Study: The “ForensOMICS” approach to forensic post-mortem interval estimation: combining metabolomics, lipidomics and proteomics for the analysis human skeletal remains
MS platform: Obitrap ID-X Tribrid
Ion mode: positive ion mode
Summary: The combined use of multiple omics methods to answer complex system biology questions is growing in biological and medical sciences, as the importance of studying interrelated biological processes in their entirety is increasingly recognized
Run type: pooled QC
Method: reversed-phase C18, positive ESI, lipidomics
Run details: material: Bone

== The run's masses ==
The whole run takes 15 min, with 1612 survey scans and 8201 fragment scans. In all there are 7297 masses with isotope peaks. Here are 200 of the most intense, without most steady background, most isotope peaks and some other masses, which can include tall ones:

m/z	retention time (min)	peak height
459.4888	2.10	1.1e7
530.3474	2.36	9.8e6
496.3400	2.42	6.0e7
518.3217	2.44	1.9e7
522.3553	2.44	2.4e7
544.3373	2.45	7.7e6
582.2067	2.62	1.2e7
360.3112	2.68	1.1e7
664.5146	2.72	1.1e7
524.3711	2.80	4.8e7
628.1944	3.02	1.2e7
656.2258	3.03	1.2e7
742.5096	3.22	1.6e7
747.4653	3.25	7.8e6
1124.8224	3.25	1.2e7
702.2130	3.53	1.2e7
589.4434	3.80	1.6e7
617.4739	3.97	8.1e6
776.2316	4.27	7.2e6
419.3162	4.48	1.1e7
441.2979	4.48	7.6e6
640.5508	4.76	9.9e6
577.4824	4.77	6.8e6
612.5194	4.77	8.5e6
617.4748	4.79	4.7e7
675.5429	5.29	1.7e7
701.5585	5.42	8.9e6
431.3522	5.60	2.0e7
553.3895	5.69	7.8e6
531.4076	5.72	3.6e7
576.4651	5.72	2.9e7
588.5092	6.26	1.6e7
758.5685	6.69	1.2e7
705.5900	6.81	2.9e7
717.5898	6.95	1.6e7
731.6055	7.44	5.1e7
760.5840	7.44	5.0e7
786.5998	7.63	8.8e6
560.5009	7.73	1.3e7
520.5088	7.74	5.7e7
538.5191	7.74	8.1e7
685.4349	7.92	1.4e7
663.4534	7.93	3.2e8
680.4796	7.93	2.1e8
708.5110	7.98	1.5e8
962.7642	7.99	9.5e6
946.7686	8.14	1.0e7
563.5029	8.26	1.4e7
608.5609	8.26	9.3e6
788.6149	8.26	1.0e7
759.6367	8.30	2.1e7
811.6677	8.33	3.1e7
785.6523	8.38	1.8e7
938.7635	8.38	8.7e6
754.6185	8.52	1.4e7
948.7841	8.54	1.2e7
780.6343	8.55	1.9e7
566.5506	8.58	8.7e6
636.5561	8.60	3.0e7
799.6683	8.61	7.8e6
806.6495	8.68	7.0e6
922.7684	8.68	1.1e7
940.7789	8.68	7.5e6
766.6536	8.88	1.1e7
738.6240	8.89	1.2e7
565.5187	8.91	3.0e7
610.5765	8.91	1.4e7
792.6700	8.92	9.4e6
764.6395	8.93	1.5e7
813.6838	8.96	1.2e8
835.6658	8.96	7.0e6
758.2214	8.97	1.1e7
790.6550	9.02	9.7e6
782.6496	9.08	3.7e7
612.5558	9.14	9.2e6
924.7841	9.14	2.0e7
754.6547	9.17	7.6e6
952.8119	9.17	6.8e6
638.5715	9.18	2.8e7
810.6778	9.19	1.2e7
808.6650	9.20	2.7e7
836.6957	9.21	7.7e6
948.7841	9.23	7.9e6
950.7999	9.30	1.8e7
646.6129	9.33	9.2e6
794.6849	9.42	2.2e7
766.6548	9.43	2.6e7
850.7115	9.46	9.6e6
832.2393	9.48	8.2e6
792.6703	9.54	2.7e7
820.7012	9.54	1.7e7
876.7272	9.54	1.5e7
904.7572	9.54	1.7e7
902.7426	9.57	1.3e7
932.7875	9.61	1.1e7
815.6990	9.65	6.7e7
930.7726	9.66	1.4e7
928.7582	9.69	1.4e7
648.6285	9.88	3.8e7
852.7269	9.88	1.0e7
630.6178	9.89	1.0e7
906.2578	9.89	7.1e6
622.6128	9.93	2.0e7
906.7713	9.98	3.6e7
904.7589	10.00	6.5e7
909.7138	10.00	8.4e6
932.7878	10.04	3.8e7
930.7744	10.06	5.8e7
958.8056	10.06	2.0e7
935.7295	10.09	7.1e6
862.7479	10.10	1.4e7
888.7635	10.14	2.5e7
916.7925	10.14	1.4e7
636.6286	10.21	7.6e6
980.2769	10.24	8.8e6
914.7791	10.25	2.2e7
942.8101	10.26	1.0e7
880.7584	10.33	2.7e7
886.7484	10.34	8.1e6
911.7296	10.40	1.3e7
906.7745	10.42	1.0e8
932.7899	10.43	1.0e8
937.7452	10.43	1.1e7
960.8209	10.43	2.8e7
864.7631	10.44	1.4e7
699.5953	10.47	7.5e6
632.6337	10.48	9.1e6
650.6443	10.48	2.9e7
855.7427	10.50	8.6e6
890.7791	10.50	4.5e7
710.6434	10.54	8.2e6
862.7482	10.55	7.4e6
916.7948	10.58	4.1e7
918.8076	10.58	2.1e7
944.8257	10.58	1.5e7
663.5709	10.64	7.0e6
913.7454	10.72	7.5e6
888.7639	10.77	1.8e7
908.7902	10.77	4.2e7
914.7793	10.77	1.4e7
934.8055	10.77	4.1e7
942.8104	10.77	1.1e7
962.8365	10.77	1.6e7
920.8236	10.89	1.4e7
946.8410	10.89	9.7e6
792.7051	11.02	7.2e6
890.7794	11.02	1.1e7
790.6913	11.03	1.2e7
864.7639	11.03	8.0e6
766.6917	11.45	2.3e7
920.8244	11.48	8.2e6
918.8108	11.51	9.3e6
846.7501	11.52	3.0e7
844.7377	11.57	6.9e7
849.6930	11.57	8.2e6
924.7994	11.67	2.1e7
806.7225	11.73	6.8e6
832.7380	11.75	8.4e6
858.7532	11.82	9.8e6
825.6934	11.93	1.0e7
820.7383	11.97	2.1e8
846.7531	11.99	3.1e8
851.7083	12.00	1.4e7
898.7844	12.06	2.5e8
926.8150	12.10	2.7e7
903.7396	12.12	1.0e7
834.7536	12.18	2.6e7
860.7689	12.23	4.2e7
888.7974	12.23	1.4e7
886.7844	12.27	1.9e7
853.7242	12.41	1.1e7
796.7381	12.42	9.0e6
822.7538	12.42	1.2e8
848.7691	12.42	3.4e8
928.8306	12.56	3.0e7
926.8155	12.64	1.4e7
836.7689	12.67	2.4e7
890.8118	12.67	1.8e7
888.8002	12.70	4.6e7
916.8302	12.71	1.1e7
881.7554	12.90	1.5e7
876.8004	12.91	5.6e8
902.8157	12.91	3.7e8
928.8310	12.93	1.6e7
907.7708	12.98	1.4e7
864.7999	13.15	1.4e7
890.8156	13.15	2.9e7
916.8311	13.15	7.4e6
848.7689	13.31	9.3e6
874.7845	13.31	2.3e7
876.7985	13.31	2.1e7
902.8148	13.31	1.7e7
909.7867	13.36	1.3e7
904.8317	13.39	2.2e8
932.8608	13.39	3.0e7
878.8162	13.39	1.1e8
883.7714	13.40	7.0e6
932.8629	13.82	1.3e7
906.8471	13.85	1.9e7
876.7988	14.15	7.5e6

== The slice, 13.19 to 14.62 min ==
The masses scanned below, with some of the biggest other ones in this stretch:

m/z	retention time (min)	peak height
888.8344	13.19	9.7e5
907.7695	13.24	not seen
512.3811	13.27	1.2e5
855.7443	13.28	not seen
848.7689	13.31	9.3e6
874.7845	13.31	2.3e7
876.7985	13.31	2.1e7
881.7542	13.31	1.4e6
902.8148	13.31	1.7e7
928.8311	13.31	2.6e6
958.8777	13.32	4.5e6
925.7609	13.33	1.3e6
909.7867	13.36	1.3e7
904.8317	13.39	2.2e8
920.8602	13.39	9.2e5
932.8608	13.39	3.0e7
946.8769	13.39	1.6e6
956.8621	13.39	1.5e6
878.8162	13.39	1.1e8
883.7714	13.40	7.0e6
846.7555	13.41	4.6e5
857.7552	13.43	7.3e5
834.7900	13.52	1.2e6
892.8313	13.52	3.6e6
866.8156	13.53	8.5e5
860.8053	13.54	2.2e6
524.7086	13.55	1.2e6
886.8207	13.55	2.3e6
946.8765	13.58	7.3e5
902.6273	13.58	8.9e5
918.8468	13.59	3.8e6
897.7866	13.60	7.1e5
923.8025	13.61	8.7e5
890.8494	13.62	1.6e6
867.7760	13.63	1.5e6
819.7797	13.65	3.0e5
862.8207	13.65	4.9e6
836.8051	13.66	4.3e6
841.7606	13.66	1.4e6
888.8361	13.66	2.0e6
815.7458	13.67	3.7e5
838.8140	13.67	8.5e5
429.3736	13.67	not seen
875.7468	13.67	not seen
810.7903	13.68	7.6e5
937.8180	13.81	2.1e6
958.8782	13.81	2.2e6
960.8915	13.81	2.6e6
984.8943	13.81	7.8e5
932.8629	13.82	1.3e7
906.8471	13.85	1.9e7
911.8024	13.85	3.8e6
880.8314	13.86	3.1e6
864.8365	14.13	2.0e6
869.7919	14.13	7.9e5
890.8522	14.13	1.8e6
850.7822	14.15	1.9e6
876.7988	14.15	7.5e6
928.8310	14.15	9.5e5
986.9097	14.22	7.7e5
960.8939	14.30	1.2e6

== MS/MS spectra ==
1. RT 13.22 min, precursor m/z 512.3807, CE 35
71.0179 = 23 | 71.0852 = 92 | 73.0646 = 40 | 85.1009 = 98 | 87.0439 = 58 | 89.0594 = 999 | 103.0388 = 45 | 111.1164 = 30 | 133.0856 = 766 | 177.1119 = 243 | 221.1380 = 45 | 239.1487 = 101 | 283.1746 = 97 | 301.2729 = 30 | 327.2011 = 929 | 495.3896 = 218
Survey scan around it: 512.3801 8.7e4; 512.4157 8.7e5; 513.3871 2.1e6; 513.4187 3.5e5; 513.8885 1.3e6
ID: Fragments with one fitting formula: 89.0594 C4H9O2+, 87.0439 C4H7O2+, 85.1009 C6H13+, 71.0852 C5H11+. The spectrum may be mixed.

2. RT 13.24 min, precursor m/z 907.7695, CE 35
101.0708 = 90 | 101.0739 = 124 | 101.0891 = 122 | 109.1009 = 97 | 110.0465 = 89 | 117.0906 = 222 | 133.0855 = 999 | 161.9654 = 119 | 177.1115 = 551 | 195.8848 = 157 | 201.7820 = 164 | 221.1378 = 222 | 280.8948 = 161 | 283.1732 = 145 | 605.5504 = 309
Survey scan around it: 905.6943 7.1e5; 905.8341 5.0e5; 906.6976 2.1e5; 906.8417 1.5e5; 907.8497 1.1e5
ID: Tentative composition C57H104NaO6+.
Peaks:
109.1009: C8H13+
117.0906: C6H13O2+
605.5504: C39H73O4+

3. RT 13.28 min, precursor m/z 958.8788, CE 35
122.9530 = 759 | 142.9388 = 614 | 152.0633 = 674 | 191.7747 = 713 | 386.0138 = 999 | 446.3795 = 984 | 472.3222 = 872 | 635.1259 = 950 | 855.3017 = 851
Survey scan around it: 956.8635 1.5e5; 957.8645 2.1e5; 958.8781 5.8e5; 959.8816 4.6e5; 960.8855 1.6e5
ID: Tentative composition C61H116NO6+. Some main peaks are unassigned, so the spectrum may be mixed.

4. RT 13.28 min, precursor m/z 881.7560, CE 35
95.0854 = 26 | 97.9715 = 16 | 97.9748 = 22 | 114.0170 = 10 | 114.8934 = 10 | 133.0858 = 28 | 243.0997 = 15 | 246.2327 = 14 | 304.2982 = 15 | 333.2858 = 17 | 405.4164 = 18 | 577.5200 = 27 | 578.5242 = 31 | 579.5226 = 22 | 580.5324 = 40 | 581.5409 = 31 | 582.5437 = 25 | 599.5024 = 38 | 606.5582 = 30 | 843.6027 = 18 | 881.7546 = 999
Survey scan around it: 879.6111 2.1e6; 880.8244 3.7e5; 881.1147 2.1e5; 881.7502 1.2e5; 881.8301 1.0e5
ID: Tentative composition C57H101O6+. A better scan would help confirm this. The spectrum may be mixed.

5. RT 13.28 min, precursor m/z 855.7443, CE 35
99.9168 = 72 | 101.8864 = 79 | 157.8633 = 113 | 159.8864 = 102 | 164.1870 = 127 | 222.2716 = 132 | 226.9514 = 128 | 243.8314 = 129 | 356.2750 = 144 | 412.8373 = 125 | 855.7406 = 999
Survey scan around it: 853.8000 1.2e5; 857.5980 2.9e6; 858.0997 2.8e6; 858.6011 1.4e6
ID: Tentative composition C55H99O6+. A better scan would help confirm this.

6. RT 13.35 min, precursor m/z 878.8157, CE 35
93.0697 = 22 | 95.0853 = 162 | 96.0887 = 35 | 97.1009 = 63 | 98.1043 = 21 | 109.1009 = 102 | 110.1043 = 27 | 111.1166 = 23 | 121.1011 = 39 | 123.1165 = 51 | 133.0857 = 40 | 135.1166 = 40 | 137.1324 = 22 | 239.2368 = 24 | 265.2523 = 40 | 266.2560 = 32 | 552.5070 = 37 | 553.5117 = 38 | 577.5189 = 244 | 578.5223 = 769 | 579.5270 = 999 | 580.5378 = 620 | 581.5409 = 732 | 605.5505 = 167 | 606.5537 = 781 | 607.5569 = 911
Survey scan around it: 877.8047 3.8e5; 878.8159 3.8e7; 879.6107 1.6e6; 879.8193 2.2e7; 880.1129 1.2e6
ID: Composition C55H108NO6+; not identified further.

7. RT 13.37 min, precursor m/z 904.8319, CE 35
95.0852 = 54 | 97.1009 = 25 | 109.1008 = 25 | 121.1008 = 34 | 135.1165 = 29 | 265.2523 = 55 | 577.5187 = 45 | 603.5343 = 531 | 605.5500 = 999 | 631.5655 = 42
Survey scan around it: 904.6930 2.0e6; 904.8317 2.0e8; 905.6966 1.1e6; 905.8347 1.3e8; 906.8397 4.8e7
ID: Lipid: TG 54:2 (C57H106O6, [M+NH4]+).
Peaks:
95.0852: C7H11+
265.2523: C18H33O+
577.5187: C37H69O4+
603.5343: C39H71O4+
605.5500: C39H73O4+
631.5655: C41H75O4+

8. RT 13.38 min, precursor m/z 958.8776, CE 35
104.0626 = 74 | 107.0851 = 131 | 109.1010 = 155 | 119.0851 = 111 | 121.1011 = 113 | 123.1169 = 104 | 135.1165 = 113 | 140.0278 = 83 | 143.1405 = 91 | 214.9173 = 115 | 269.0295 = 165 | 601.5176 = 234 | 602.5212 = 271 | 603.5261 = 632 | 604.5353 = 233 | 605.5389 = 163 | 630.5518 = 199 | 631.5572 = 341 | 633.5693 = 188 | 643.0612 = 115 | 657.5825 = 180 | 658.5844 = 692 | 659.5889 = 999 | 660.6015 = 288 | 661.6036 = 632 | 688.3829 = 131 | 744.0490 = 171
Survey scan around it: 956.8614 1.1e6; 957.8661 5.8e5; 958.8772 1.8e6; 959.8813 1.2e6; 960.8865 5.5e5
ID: Composition C61H116NO6+; not identified further. A better scan would help confirm this.

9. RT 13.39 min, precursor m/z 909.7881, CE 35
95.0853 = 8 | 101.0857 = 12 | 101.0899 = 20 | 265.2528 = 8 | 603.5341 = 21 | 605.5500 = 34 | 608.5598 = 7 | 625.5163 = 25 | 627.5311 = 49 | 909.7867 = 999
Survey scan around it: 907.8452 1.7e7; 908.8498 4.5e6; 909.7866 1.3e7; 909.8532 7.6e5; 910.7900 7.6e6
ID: Appears at about the same time as scan 7, and the two masses fit one molecule, C57H106O6, as [M+NH4]+ there and [M+Na]+ here. The ion is then C57H106NaO6+.
Peaks:
95.0853: C7H11+
265.2528: C18H33O+
603.5341: C39H71O4+
605.5500: C39H73O4+
625.5163: C39H70NaO4+
909.7867: C57H106NaO6+ precursor

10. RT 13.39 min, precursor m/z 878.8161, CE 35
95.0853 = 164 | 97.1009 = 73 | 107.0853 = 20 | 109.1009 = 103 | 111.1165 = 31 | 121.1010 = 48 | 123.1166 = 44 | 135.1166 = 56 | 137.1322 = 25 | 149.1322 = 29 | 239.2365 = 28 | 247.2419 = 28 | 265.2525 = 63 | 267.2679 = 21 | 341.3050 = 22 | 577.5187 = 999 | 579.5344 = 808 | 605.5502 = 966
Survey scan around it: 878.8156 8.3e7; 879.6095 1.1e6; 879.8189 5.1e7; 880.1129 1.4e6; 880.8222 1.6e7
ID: triacylglycerol; TG 52:1; C55H104O6; [M+NH4]+.
Peaks:
95.0853: C7H11+
97.1009: C7H13+
109.1009: C8H13+
121.1010: C9H13+
123.1166: C9H15+
135.1166: C10H15+
265.2525: C18H33O+
577.5187: C37H69O4+
579.5344: C37H71O4+
605.5502: C39H73O4+

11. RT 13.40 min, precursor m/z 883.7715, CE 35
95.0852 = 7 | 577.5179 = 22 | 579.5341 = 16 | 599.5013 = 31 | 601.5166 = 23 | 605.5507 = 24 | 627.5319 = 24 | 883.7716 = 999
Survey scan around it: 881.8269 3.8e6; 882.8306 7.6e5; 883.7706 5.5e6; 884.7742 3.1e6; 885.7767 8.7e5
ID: Elutes with scan 10, and the two masses fit one molecule, C55H104O6, as [M+NH4]+ there and [M+Na]+ here. That would make the ion C55H104NaO6+.
Peaks:
95.0852: C7H11+
577.5179: C37H69O4+
579.5341: C37H71O4+
599.5013: C37H68NaO4+
605.5507: C39H73O4+
627.5319: C39H72NaO4+
883.7716: C55H104NaO6+ precursor

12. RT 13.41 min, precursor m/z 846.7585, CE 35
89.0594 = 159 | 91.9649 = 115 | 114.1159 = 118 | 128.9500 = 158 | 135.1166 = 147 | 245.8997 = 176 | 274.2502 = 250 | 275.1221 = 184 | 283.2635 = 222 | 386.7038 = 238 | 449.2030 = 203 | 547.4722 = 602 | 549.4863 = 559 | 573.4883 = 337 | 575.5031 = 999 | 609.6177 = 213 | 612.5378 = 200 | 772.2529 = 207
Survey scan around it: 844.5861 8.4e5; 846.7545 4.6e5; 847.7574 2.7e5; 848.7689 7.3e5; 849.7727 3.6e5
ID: Fragments with one fitting formula: 135.1166 C10H15+, 89.0594 C4H9O2+.

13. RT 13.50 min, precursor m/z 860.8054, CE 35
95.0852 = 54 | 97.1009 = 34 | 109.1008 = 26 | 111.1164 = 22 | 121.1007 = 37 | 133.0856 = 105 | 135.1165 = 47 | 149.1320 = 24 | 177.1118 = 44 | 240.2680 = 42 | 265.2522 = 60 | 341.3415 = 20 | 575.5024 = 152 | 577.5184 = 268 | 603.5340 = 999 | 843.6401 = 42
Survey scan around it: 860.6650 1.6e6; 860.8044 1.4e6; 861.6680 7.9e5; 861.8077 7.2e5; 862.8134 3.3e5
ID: C55H106NO5+; most likely C55H102O5 as [M+NH4]+. No structure assigned. Confidence 0.96. Likely class: Glycerolipids.
Peaks:
95.0852: C7H11+
135.1165: C10H15+
240.2680: C16H34N+
265.2522: C18H33O+
575.5024: C37H67O4+
577.5184: C37H69O4+
603.5340: C39H71O4+

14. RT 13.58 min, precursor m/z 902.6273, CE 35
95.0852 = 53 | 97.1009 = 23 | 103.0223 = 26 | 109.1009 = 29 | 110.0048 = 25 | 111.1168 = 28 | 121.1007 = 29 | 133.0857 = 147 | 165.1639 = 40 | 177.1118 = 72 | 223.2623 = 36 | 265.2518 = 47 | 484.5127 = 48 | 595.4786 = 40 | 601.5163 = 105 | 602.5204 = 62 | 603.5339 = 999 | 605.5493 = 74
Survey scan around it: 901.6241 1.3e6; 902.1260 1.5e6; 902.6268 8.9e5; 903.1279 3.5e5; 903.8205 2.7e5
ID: Fragments with one fitting formula: 95.0852 C7H11+. The spectrum may be mixed.

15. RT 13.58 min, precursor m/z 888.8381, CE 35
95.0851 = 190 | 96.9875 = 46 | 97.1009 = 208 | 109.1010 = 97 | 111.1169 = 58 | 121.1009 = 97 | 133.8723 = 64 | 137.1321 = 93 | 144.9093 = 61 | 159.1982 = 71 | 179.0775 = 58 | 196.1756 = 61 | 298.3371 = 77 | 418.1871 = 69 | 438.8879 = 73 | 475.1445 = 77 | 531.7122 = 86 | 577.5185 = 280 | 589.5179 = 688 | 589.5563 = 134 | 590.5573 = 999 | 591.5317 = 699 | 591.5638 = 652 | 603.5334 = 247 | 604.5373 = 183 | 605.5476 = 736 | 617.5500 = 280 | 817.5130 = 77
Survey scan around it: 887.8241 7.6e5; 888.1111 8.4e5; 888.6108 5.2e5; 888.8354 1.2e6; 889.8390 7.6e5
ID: Tentative composition C57H110NO5+. Confidence 0.77.
Peaks:
95.0851: C7H11+
97.1009: C7H13+
109.1010: C8H13+
111.1169: C8H15+
121.1009: C9H13+
137.1321: C10H17+
577.5185: C37H69O4+
589.5179: C38H69O4+
589.5563: C39H73O3+
591.5317: C38H71O4+
603.5334: C39H71O4+
605.5476: C39H73O4+
617.5500: C40H73O4+

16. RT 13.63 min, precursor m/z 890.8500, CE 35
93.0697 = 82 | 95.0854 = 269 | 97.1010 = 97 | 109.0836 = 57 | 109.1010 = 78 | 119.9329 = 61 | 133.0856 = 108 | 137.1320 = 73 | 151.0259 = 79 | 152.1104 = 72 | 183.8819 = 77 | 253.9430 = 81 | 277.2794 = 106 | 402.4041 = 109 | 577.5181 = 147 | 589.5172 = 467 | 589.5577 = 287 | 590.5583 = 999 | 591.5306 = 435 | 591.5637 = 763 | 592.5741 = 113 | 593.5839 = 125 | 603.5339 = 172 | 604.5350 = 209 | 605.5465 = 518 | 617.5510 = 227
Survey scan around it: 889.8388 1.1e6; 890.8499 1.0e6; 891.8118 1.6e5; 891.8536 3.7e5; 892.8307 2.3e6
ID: Composition C57H112NO5+; not identified further. A better scan would help confirm this.

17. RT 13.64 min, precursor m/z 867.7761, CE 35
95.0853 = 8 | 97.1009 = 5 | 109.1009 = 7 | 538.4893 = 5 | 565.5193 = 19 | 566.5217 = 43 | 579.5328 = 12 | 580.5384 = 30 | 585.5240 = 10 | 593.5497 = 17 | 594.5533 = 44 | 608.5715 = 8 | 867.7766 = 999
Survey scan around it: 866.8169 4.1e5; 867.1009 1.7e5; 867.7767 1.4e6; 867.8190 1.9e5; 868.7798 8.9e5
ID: Tentative composition C55H104NaO5+. Another ion of the same compound would help confirm this.

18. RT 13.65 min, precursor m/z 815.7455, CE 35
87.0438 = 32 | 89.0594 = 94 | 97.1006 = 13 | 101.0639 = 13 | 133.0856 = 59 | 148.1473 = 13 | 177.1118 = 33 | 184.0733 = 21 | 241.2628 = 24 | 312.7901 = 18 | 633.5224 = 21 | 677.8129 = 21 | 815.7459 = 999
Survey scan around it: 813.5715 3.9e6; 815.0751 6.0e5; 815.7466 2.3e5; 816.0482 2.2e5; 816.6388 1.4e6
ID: Tentative composition C51H100NaO5+.
Peaks:
87.0438: C4H7O2+
97.1006: C7H13+
815.7459: C51H100NaO5+ precursor

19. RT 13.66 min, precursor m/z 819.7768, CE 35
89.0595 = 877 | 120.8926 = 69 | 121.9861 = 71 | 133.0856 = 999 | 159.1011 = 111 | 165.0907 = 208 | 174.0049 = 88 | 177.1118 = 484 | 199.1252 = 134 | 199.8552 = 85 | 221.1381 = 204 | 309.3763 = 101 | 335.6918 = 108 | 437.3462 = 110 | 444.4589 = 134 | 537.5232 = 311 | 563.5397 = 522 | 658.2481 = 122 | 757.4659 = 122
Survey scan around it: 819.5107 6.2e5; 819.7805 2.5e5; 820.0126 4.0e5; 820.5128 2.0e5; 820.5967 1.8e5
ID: C53H103O5+; most likely C53H102O5 as [M+H]+. No structure assigned. A better scan would help confirm this. Confidence 0.80. The spectrum may be mixed.
Peaks:
159.1011: C8H15O3+
165.0907: C10H13O2+
537.5232: C35H69O3+
563.5397: C37H71O3+

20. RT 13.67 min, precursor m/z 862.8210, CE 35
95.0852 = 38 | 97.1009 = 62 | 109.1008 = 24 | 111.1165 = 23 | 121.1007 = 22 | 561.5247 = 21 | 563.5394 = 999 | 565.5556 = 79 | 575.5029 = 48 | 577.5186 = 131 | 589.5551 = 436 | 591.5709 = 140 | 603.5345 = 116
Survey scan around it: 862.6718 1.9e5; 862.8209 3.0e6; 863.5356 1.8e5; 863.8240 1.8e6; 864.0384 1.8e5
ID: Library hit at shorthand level: TG O-52:2 | C55H104O5 | [M+NH4]+. Compound class: ether triacylglycerol.
Peaks:
95.0852: C7H11+
97.1009: C7H13+
109.1008: C8H13+
111.1165: C8H15+
121.1007: C9H13+
561.5247: C37H69O3+
563.5394: C37H71O3+
565.5556: C37H73O3+
589.5551: C39H73O3+

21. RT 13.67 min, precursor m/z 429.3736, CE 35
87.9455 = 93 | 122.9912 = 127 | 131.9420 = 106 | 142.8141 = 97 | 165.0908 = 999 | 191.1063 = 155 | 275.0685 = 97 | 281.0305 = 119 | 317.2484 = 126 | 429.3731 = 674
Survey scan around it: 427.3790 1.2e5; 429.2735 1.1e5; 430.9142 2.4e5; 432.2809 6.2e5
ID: Tentative composition C29H49O2+. A better scan would help confirm this. Confidence 0.75.
Peaks:
165.0908: C10H13O2+
191.1063: C12H15O2+
429.3731: C29H49O2+ precursor

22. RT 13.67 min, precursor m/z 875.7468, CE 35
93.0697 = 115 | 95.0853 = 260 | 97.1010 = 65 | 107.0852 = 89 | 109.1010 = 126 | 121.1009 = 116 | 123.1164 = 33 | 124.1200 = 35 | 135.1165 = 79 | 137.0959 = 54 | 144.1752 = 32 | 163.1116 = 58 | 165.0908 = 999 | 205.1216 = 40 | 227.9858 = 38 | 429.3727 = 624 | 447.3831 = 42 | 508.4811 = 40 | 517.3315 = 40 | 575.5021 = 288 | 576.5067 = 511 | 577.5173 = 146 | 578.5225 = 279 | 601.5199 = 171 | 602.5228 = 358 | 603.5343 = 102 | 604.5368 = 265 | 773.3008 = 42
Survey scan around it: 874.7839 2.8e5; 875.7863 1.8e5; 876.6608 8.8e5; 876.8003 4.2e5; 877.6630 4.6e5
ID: Fragments with one fitting formula: 163.1116 C11H15O+, 137.0959 C9H13O+, 135.1165 C10H15+, 121.1009 C9H13+, 109.1010 C8H13+, 107.0852 C8H11+, 97.1010 C7H13+, 95.0853 C7H11+, 93.0697 C7H9+.

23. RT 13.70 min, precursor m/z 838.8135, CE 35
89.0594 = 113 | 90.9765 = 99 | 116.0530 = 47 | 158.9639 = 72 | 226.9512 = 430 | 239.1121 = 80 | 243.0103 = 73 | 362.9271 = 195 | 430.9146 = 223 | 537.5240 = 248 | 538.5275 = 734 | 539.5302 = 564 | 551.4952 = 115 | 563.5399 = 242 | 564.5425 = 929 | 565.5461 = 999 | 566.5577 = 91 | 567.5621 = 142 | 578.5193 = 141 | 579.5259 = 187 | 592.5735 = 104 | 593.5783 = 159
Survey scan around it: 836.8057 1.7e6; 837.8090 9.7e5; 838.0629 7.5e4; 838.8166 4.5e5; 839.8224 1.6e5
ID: Tentative composition C53H106NO5+. The selected precursor is its M+2 isotope peak.

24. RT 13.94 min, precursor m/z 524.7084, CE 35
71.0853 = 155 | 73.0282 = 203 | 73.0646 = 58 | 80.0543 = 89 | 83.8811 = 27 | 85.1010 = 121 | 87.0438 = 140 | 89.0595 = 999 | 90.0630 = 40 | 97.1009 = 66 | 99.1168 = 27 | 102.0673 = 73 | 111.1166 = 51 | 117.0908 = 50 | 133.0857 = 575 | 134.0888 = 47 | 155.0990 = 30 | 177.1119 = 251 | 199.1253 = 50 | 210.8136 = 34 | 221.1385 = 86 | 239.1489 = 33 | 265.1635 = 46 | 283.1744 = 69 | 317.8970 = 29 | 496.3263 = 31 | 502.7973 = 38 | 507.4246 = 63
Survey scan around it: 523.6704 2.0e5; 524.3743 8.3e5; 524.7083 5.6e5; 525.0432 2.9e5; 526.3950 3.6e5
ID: Fragments with one fitting formula: 117.0908 C6H13O2+, 111.1166 C8H15+, 97.1009 C7H13+, 89.0595 C4H9O2+, 87.0438 C4H7O2+, 85.1010 C6H13+, 73.0646 C4H9O+, 73.0282 C3H5O2+, 71.0853 C5H11+. The spectrum may be mixed.

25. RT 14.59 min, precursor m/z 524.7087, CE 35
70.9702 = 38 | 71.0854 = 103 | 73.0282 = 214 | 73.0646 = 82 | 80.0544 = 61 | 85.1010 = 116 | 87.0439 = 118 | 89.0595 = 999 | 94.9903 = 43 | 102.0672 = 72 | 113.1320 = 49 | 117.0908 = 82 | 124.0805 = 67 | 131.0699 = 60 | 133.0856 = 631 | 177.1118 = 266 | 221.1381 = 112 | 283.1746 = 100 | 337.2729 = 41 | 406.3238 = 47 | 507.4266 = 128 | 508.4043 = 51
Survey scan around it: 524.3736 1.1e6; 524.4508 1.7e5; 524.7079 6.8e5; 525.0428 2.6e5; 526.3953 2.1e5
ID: Fragments with one fitting formula: 131.0699 C6H11O3+, 117.0908 C6H13O2+, 89.0595 C4H9O2+, 87.0439 C4H7O2+, 85.1010 C6H13+, 73.0646 C4H9O+, 73.0282 C3H5O2+, 71.0854 C5H11+. The spectrum may be mixed.

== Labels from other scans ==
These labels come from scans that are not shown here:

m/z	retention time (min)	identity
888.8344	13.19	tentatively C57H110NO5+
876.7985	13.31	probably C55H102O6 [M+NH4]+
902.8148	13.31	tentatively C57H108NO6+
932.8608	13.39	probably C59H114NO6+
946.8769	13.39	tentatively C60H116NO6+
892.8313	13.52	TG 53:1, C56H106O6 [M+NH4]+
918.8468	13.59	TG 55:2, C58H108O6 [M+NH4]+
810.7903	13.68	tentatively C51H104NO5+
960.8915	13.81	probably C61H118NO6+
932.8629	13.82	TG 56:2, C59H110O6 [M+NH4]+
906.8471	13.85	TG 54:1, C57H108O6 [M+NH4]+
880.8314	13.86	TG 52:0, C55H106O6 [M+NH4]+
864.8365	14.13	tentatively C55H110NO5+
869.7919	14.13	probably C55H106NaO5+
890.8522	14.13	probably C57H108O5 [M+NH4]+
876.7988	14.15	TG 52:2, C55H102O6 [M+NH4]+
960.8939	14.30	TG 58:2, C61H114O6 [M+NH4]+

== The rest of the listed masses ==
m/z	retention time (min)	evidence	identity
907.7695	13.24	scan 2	tentatively C57H104NaO6+ (not in the survey scan, so doubtful)
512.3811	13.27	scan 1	not assigned
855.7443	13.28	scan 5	tentatively C55H99O6+ (not in the survey scan, so doubtful)
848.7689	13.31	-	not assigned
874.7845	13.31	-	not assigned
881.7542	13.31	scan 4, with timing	tentatively C57H101O6+ (the spectrum may be mixed), though it may just be [M+Na]+ of the molecule that gives 876.7985 (C55H102O6)
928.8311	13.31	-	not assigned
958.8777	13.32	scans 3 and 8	tentatively C61H116NO6+ (the spectrum may be mixed)
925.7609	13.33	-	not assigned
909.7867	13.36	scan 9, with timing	probably [M+Na]+ of the molecule that gives 904.8317 (TG 54:2)
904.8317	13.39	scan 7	TG 54:2, C57H106O6 [M+NH4]+
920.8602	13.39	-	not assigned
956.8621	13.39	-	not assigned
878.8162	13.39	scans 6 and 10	TG 52:1, C55H104O6 [M+NH4]+
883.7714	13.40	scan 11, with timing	probably [M+Na]+ of the molecule that gives 878.8162 (TG 52:1)
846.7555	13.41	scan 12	not assigned
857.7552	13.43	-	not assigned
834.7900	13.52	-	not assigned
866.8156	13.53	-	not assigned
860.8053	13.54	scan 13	probably C55H102O5 [M+NH4]+
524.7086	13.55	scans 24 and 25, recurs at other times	not assigned (perhaps background, or a peak's tail)
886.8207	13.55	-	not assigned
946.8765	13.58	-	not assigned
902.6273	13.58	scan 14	not assigned
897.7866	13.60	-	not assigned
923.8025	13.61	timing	probably [M+Na]+ of the molecule that gives 918.8468 (TG 55:2)
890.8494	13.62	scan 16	probably C57H112NO5+
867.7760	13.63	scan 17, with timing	probably [M+Na]+ of the molecule that gives 862.8207 (putatively TG O-52:2)
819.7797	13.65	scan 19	probably C53H102O5 [M+H]+ (the spectrum may be mixed)
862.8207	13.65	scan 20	putatively TG O-52:2, C55H104O5 [M+NH4]+
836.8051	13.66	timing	probably [M+NH4]+ of the molecule that gives 819.7797 (C53H102O5)
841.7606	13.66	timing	probably [M+Na]+ of the molecule that gives 819.7797 (C53H102O5)
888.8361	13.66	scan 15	tentatively C57H110NO5+
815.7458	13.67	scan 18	tentatively C51H100NaO5+
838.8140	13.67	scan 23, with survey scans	probably an isotope peak of 836.8051
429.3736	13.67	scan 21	tentatively C29H49O2+ (not in the survey scan, so doubtful)
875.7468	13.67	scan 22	not assigned
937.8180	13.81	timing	probably [M+Na]+ of the molecule that gives 932.8629 (TG 56:2)
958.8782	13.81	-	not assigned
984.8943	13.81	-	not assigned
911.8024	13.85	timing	probably [M+Na]+ of the molecule that gives 906.8471 (TG 54:1)
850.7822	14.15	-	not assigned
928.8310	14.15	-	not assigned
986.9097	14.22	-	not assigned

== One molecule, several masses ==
- At 13.39 min, 2 masses probably come from one molecule, TG 54:2 (C57H106O6): 904.8317 [M+NH4]+ and 909.7867 [M+Na]+.
- At 13.39 min, 2 masses probably come from one molecule, TG 52:1 (C55H104O6): 878.8162 [M+NH4]+ and 883.7714 [M+Na]+.
- At 13.59 min, 2 masses probably come from one molecule, TG 55:2 (C58H108O6): 918.8468 [M+NH4]+ and 923.8025 [M+Na]+.
- At 13.65 min, 2 masses probably come from one molecule, putatively TG O-52:2 (C55H104O5): 862.8207 [M+NH4]+ and 867.7760 [M+Na]+.
- At 13.65 min, 3 masses probably come from one molecule, C53H102O5: 819.7797 [M+H]+, 841.7606 [M+Na]+ and 836.8051 [M+NH4]+.
- At 13.82 min, 2 masses probably come from one molecule, TG 56:2 (C59H110O6): 932.8629 [M+NH4]+ and 937.8180 [M+Na]+.
- At 13.85 min, 2 masses probably come from one molecule, TG 54:1 (C57H108O6): 906.8471 [M+NH4]+ and 911.8024 [M+Na]+.